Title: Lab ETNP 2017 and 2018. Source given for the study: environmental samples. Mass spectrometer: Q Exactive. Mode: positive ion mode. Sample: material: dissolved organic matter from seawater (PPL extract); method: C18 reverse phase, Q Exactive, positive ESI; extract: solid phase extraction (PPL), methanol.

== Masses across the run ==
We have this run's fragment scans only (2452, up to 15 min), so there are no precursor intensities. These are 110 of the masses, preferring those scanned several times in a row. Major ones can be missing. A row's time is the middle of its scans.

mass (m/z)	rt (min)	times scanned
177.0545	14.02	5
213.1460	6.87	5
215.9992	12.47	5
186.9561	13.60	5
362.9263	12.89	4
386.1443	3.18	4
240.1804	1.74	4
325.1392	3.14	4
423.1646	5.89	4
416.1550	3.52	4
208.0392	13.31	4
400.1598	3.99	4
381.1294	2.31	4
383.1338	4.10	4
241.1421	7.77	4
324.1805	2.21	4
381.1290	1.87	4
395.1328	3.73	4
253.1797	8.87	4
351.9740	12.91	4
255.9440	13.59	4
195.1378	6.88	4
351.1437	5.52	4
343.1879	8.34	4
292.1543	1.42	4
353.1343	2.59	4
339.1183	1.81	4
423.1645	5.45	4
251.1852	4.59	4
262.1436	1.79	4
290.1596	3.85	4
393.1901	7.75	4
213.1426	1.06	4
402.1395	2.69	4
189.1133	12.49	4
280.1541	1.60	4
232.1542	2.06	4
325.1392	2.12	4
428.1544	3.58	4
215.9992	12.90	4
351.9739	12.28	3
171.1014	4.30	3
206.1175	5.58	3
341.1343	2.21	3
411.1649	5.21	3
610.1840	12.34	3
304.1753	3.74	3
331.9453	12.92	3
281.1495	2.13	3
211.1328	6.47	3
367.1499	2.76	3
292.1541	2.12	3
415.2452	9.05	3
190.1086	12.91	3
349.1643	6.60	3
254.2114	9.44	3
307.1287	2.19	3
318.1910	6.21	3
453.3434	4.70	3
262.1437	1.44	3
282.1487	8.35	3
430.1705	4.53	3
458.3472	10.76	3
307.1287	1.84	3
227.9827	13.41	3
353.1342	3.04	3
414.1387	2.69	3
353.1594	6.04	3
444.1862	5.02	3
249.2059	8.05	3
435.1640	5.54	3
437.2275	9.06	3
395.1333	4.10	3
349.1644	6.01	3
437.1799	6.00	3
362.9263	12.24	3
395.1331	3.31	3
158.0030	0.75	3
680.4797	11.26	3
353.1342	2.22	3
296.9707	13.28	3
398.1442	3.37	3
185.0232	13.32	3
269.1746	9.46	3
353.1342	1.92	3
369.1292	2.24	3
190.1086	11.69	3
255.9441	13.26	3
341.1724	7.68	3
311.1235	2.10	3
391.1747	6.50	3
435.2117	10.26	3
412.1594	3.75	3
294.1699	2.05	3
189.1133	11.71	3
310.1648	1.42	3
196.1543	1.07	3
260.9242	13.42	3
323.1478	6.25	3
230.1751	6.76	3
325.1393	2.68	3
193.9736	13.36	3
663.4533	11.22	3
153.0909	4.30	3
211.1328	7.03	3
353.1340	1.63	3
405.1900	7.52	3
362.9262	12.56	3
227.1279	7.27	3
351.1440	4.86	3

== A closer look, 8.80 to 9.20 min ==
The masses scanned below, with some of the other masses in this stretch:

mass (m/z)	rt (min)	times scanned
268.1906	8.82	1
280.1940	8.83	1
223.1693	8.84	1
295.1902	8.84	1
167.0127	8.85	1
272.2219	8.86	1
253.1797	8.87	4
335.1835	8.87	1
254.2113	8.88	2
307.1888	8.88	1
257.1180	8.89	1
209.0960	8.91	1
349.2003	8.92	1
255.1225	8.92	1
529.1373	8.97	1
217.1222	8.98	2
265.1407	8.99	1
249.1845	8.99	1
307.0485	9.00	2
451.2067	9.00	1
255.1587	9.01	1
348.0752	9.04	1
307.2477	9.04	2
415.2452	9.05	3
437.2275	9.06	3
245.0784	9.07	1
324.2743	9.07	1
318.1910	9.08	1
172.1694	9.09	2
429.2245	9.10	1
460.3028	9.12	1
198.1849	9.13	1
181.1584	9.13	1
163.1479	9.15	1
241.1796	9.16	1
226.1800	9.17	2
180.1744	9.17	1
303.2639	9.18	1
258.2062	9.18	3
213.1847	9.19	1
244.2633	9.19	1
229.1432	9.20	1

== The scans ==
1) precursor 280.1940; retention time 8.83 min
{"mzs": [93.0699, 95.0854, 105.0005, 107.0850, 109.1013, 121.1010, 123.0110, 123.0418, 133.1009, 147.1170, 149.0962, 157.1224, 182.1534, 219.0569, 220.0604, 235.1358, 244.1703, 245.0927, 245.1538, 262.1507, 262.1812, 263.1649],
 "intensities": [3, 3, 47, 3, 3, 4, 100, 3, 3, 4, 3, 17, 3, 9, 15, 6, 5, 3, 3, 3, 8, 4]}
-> Ion C13H30NO3S+, likely [M+NH4]+ of C13H26O3S; structure open. (p = 0.81).
Assigned peaks: 235.1358: C11H23O3S+ (C2H7N lost); 157.1224: C9H17O2+; 123.0110: C3H7O3S+; 105.0005: C3H5O2S+

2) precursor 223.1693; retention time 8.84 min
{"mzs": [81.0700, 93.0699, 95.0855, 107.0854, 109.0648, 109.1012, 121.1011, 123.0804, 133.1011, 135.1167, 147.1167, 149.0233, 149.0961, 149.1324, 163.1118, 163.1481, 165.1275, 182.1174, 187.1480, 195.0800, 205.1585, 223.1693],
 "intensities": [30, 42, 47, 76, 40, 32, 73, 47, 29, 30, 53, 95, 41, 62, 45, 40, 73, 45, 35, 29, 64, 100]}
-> The ion is C14H23O2+. (p = 1.00).
Assigned peaks: 223.1693: precursor; 205.1585: C14H21O+ (H2O lost); 187.1480: C14H19+ (2 H2O lost); 165.1275: C11H17O+ (C3H6O lost); 163.1481: C12H19+ (C2H4O2 lost); 163.1118: C11H15O+ (C3H8O lost); 149.1324: C11H17+ (C3H6O2 lost); 149.0961: C10H13O+ (C4H10O lost); 147.1167: C11H15+ (C3H8O2 lost); 135.1167: C10H15+ (C4H8O2 lost); 133.1011: C10H13+ (C4H10O2 lost); 123.0804: C8H11O+; 121.1011: C9H13+; 109.1012: C8H13+; 109.0648: C7H9O+; 107.0854: C8H11+; 95.0855: C7H11+; 93.0699: C7H9+; 81.0700: C6H9+

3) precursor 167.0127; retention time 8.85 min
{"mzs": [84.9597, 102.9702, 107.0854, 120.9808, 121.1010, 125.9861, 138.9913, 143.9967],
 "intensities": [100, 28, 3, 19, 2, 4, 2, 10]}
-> Reads as inorganic or metal-containing ion. (p = 0.80)

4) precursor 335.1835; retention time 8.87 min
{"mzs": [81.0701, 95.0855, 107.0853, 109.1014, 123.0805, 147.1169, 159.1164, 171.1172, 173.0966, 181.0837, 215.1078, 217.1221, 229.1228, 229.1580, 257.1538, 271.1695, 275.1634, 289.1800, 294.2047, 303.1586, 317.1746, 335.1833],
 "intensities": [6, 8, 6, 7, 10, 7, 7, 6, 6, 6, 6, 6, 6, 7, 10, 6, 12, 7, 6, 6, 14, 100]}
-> Ion C17H28NaO5+, likely [M+Na]+ of C17H28O5; structure open. A better scan would help confirm this. (p = 0.79).
Assigned peaks: 335.1833: precursor; 275.1634: C17H23O3+; 257.1538: C17H21O2+; 229.1580: C16H21O+; 229.1228: C15H17O2+; 217.1221: C14H17O2+; 181.0837: C8H14NaO3+; 173.0966: C12H13O+; 171.1172: C13H15+; 159.1164: C12H15+; 147.1169: C11H15+; 123.0805: C8H11O+; 109.1014: C8H13+; 107.0853: C8H11+; 95.0855: C7H11+; 81.0701: C6H9+

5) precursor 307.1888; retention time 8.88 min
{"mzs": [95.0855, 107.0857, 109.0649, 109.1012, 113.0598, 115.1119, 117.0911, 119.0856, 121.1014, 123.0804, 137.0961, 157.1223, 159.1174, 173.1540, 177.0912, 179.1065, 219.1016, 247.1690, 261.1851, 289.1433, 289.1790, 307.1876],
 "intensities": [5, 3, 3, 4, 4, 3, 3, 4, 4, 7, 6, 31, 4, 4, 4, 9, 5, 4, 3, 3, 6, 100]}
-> Mass differences fit H2O to 289.1790. Fragments with one fitting formula: 173.1540 C10H21O2+, 157.1223 C9H17O2+, 137.0961 C9H13O+, 123.0804 C8H11O+, 121.1014 C9H13+, 119.0856 C9H11+, 117.0911 C6H13O2+, 115.1119 C7H15O+, 113.0598 C6H9O2+, 109.1012 C8H13+, 109.0649 C7H9O+, 107.0857 C8H11+, 95.0855 C7H11+.

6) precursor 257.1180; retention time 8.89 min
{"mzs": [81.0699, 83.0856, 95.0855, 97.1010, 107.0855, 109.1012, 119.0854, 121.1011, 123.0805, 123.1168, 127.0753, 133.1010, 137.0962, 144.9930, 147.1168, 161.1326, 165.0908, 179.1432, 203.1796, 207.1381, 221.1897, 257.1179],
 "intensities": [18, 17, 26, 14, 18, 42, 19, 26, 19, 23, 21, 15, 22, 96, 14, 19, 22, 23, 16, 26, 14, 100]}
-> Tentative composition C11H22NaO3S+. (p = 0.59).
Assigned peaks: 257.1179: precursor; 147.1168: C11H15+; 144.9930: C3H6NaO3S+; 137.0962: C9H13O+; 133.1010: C10H13+; 127.0753: C7H11O2+; 123.1168: C9H15+; 123.0805: C8H11O+; 121.1011: C9H13+; 119.0854: C9H11+; 109.1012: C8H13+; 107.0855: C8H11+; 97.1010: C7H13+; 95.0855: C7H11+; 83.0856: C6H11+; 81.0699: C6H9+

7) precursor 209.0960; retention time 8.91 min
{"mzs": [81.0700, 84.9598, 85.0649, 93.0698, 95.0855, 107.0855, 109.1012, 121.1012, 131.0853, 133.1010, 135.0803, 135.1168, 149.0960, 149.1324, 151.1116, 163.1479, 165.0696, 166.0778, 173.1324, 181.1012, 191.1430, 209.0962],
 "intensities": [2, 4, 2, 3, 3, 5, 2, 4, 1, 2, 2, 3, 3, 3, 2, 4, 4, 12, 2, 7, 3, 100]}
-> Tentative composition C15H13O+.

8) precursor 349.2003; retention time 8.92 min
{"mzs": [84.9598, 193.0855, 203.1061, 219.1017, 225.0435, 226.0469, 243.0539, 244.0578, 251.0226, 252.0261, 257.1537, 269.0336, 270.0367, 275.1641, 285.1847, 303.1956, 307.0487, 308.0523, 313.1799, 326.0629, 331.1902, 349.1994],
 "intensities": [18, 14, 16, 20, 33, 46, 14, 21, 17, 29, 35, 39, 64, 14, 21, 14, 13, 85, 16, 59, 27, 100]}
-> Ion C20H29O5+, likely [M+H]+ of C20H28O5; structure open. Some main peaks are unassigned, so the spectrum may be mixed.

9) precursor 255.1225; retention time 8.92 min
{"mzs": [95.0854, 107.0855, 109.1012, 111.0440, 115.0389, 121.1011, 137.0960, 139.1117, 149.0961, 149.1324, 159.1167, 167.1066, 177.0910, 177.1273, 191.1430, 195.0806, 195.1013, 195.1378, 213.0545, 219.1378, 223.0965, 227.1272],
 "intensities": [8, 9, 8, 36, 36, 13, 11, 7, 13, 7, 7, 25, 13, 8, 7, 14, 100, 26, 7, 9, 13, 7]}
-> Ion C13H19O5+, likely [M+H]+ of C13H18O5; structure open. (p = 0.81).
Assigned peaks: 227.1272: C12H19O4+ (CO lost); 223.0965: C12H15O4+ (CH4O lost); 195.1013: C11H15O3+ (C2H4O2 lost); 177.1273: C12H17O+ (CH2O4 lost); 177.0910: C11H13O2+ (C2H6O3 lost); 167.1066: C10H15O2+ (C3H4O3 lost); 159.1167: C12H15+ (CH4O5 lost); 149.1324: C11H17+; 149.0961: C10H13O+; 139.1117: C9H15O+; 137.0960: C9H13O+; 121.1011: C9H13+; 115.0389: C5H7O3+; 111.0440: C6H7O2+; 109.1012: C8H13+; 107.0855: C8H11+; 95.0854: C7H11+

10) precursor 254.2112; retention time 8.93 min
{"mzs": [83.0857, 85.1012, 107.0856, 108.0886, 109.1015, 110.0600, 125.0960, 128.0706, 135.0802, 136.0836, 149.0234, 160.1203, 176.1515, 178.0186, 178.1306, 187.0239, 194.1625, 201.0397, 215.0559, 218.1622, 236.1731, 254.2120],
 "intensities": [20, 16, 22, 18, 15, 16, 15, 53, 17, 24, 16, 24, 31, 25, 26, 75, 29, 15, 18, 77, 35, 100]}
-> The ion is C15H28NO2+. A better scan would help confirm this. Some main peaks are unassigned, so the spectrum may be mixed.

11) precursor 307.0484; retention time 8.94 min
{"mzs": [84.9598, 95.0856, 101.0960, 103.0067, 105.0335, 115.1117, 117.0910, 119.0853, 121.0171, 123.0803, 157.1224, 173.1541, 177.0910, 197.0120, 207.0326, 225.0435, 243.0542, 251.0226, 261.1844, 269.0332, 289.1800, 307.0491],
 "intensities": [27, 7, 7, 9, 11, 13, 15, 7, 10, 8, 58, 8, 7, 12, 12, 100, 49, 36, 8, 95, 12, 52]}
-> Reads as metal adduct ion. A better scan would help confirm this. (p = 0.86)

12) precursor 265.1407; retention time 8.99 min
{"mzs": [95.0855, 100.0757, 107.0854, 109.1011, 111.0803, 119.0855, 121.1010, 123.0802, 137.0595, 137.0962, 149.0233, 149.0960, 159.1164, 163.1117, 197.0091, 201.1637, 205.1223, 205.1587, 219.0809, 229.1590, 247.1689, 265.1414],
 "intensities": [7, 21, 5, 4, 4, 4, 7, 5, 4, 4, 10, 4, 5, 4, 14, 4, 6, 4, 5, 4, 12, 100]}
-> Ion C13H22NaO4+, likely [M+Na]+ of C13H22O4; structure open. This ion alone may not settle the call. (p = 0.86).
Assigned peaks: 265.1414: precursor; 205.1223: C13H17O2+; 163.1117: C11H15O+; 159.1164: C12H15+; 149.0960: C10H13O+; 137.0962: C9H13O+; 137.0595: C8H9O2+; 123.0802: C8H11O+; 121.1010: C9H13+; 119.0855: C9H11+; 111.0803: C7H11O+; 109.1011: C8H13+; 107.0854: C8H11+; 95.0855: C7H11+

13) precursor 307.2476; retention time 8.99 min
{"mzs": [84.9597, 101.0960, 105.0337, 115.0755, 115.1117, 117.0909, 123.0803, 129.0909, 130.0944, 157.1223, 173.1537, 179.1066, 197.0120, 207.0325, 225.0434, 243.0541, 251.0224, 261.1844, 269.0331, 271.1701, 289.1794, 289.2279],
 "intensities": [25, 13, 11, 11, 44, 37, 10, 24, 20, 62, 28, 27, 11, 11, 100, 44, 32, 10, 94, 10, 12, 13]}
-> The ion is C16H35O5+. A better scan would help confirm this. Some main peaks are unassigned, so the spectrum may be mixed.

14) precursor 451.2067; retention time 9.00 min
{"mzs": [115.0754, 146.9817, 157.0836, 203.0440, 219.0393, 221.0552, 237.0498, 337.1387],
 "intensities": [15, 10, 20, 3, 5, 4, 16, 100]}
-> Ranked ion formulas (unconfirmed): C18H37NaO9P+ 0.58. The first would be C18H37O9P as [M+Na]+. Under C18H37NaO9P+: fragments: 337.1387 C12H27NaO7P+, 237.0498 C6H15NaO6P+, 219.0393 C6H13NaO5P+, 157.0836 C6H14NaO3+, 146.9817 C2H5NaO4P+, 115.0754 C6H11O2+.

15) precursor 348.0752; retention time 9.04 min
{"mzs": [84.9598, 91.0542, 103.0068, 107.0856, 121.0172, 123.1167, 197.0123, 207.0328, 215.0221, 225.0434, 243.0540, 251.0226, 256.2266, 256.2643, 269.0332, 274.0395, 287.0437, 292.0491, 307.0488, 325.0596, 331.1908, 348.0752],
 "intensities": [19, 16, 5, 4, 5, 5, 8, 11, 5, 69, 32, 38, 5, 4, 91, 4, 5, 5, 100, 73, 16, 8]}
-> Reads as metal adduct ion. (p = 0.64)

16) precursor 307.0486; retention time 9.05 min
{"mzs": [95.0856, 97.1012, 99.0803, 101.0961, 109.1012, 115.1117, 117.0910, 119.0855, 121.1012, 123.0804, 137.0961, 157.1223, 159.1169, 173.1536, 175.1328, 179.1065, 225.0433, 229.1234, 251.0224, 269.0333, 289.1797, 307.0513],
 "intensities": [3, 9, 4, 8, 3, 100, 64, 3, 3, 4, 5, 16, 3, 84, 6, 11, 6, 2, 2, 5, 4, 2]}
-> Fragments with one fitting formula: 117.0910 C6H13O2+, 101.0961 C6H13O+, 97.1012 C7H13+.

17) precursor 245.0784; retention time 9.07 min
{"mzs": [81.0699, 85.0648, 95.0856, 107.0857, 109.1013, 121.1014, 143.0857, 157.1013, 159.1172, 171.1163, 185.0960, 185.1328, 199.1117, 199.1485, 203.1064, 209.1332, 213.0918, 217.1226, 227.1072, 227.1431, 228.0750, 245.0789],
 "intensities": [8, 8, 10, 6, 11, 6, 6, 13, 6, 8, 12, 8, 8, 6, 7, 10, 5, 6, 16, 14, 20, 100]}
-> Tentative composition C12H14NaO4+.

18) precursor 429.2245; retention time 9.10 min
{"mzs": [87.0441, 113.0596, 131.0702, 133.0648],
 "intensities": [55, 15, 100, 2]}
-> Tentative composition C18H38O9P+. (p = 0.59).
Assigned peaks: 131.0702: C6H11O3+; 113.0596: C6H9O2+; 87.0441: C4H7O2+

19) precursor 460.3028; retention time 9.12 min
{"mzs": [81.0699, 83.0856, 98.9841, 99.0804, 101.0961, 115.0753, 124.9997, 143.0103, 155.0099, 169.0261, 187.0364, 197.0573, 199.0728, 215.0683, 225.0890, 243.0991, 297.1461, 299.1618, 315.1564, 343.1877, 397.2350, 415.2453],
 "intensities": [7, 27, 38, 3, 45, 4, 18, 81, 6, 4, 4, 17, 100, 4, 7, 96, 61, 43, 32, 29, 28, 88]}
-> Ion C20H47NO8P+, likely [M+NH4]+ of C20H43O8P; structure open. (p = 0.77).
Assigned peaks: 415.2453: C18H40O8P+ (C2H7N lost); 397.2350: C18H38O7P+; 343.1877: C14H32O7P+; 315.1564: C12H28O7P+; 299.1618: C12H28O6P+; 243.0991: C8H20O6P+; 225.0890: C8H18O5P+; 215.0683: C6H16O6P+; 199.0728: C6H16O5P+; 197.0573: C6H14O5P+; 169.0261: C4H10O5P+; 155.0099: C3H8O5P+; 143.0103: C2H8O5P+; 124.9997: C2H6O4P+; 115.0753: C6H11O2+; 101.0961: C6H13O+; 98.9841: H4O4P+; 83.0856: C6H11+; 81.0699: C6H9+

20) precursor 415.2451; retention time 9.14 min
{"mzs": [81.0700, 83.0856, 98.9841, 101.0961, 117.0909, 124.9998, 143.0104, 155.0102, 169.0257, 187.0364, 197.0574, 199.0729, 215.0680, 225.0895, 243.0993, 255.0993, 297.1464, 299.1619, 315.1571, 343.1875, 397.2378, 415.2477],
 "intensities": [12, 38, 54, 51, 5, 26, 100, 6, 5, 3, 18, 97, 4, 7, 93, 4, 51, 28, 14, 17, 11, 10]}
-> C18H39O8P, [M+H]+: CCCCOCCOP(=O)(OCCOCCCC)OCCOCCC(C)O or an isomer (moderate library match).
Assigned peaks: 415.2477: precursor; 343.1875: C14H32O7P+ (C4H8O lost); 315.1571: C12H28O7P+; 299.1619: C12H28O6P+; 297.1464: C12H26O6P+; 255.0993: C9H20O6P+; 243.0993: C8H20O6P+; 225.0895: C8H18O5P+; 215.0680: C6H16O6P+; 199.0729: C6H16O5P+; 197.0574: C6H14O5P+; 187.0364: C4H12O6P+; 169.0257: C4H10O5P+; 155.0102: C3H8O5P+; 143.0104: C2H8O5P+; 124.9998: C2H6O4P+; 117.0909: C6H13O2+; 101.0961: C6H13O+; 98.9841: H4O4P+; 83.0856: C6H11+; 81.0700: C6H9+

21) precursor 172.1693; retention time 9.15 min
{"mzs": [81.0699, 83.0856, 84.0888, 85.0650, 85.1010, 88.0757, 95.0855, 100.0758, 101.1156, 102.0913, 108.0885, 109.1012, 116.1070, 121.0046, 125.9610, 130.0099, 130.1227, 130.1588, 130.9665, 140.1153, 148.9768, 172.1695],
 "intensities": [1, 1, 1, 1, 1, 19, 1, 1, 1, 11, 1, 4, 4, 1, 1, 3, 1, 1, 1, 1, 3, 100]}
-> Ion C10H22NO+, likely [M+H]+ of C10H21NO; structure open. (p = 0.97).
Ranked candidates for C10H21NO [M+H]+: 20% Decanamide, CCCCCCCCCC(N)=O; 80% something else
Assigned peaks: 172.1695: precursor; 116.1070: C6H14NO+ (C4H8 lost); 109.1012: C8H13+; 102.0913: C5H12NO+ (C5H10 lost); 95.0855: C7H11+; 88.0757: C4H10NO+ (C6H12 lost); 85.1010: C6H13+ (C4H9NO lost); 83.0856: C6H11+ (C4H11NO lost); 81.0699: C6H9+

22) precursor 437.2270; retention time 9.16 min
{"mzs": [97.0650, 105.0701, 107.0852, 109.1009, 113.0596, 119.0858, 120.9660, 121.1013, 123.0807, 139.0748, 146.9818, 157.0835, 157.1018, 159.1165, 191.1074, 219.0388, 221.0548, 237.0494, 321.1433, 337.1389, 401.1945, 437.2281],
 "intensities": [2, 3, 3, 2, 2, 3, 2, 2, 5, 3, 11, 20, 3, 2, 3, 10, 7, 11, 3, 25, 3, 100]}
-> Appears at about the same time as scan 20, and the two masses fit one molecule, C18H39O8P, as [M+H]+ there and [M+Na]+ here. So this ion is probably C18H39NaO8P+.
Ranked candidates for C18H39O8P [M+Na]+: 9% bis(2-butoxyethyl) 2-(3-hydroxybutoxy)ethyl phosphate, CCCCOCCOP(=O)(OCCOCCCC)OCCOCCC(C)O; 9% bis(2-butoxyethyl) 2-(4-hydroxybutoxy)ethyl phosphate, CCCCOCCOP(=O)(OCCOCCCC)OCCOCCCCO; 82% something else
Assigned peaks: 437.2281: precursor; 337.1389: C12H27NaO7P+; 321.1433: C12H27NaO6P+; 237.0494: C6H15NaO6P+; 221.0548: C6H15NaO5P+; 219.0388: C6H13NaO5P+; 191.1074: C12H15O2+; 159.1165: C12H15+; 157.1018: C12H13+; 157.0835: C6H14NaO3+; 146.9818: C2H5NaO4P+; 139.0748: C8H11O2+; 123.0807: C8H11O+; 121.1013: C9H13+; 119.0858: C9H11+; 113.0596: C6H9O2+; 109.1009: C8H13+; 107.0852: C8H11+; 105.0701: C8H9+; 97.0650: C6H9O+

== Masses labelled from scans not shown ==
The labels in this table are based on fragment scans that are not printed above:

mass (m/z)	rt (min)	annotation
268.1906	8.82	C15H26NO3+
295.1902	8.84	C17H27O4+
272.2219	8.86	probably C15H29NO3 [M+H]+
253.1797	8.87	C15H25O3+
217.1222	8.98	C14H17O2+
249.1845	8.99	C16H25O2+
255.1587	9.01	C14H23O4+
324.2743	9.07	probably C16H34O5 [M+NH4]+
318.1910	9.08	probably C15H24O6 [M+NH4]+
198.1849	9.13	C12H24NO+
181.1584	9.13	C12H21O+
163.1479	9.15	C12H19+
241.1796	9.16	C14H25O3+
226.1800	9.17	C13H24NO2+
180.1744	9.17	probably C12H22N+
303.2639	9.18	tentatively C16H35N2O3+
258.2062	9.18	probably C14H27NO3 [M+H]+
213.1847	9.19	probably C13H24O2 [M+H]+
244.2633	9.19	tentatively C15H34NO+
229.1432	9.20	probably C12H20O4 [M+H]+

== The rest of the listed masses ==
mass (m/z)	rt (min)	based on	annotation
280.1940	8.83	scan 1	probably C13H26O3S [M+NH4]+
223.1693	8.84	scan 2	C14H23O2+
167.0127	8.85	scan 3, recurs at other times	probably an inorganic or metal-containing ion (perhaps background, or a peak's tail)
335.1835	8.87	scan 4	probably C17H28O5 [M+Na]+
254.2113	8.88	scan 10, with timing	probably [M+H-H2O]+ of the molecule that gives 272.2219 (C15H29NO3)
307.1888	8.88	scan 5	no label
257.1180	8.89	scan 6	tentatively C11H22NaO3S+
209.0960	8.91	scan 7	tentatively C15H13O+
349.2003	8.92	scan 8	probably C20H28O5 [M+H]+ (the spectrum may be mixed)
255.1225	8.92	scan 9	probably C13H18O5 [M+H]+
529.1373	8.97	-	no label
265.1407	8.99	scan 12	probably C13H22O4 [M+Na]+
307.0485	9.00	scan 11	probably a metal adduct ion
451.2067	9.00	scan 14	no label
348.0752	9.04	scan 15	probably a metal adduct ion
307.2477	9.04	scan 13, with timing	probably [M+H]+ of the molecule that gives 324.2743 (C16H34O5)
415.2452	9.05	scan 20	tentatively CCCCOCCOP(=O)(OCCOCCCC)OCCOCCC(C)O or an isomer, C18H39O8P [M+H]+, usually a lab contaminant
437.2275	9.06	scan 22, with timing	probably [M+Na]+ of the molecule that gives 415.2452 (tentatively CCCCOCCOP(=O)(OCCOCCCC)OCCOCCC(C)O or an isomer), usually a lab contaminant
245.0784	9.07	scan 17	tentatively C12H14NaO4+
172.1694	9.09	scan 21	probably C10H21NO [M+H]+
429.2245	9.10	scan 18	tentatively C18H38O9P+
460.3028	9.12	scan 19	probably C20H43O8P [M+NH4]+

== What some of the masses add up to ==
- At 8.86 min, 2 masses probably come from one molecule, C15H29NO3: 272.2219 [M+H]+ and 254.2113 [M+H-H2O]+.
- At 9.05 min, 2 masses probably come from one molecule, tentatively CCCCOCCOP(=O)(OCCOCCCC)OCCOCCC(C)O or an isomer (C18H39O8P), usually a lab contaminant: 415.2452 [M+H]+ and 437.2275 [M+Na]+.
- At 9.07 min, 2 masses probably come from one molecule, C16H34O5: 324.2743 [M+NH4]+ and 307.2477 [M+H]+.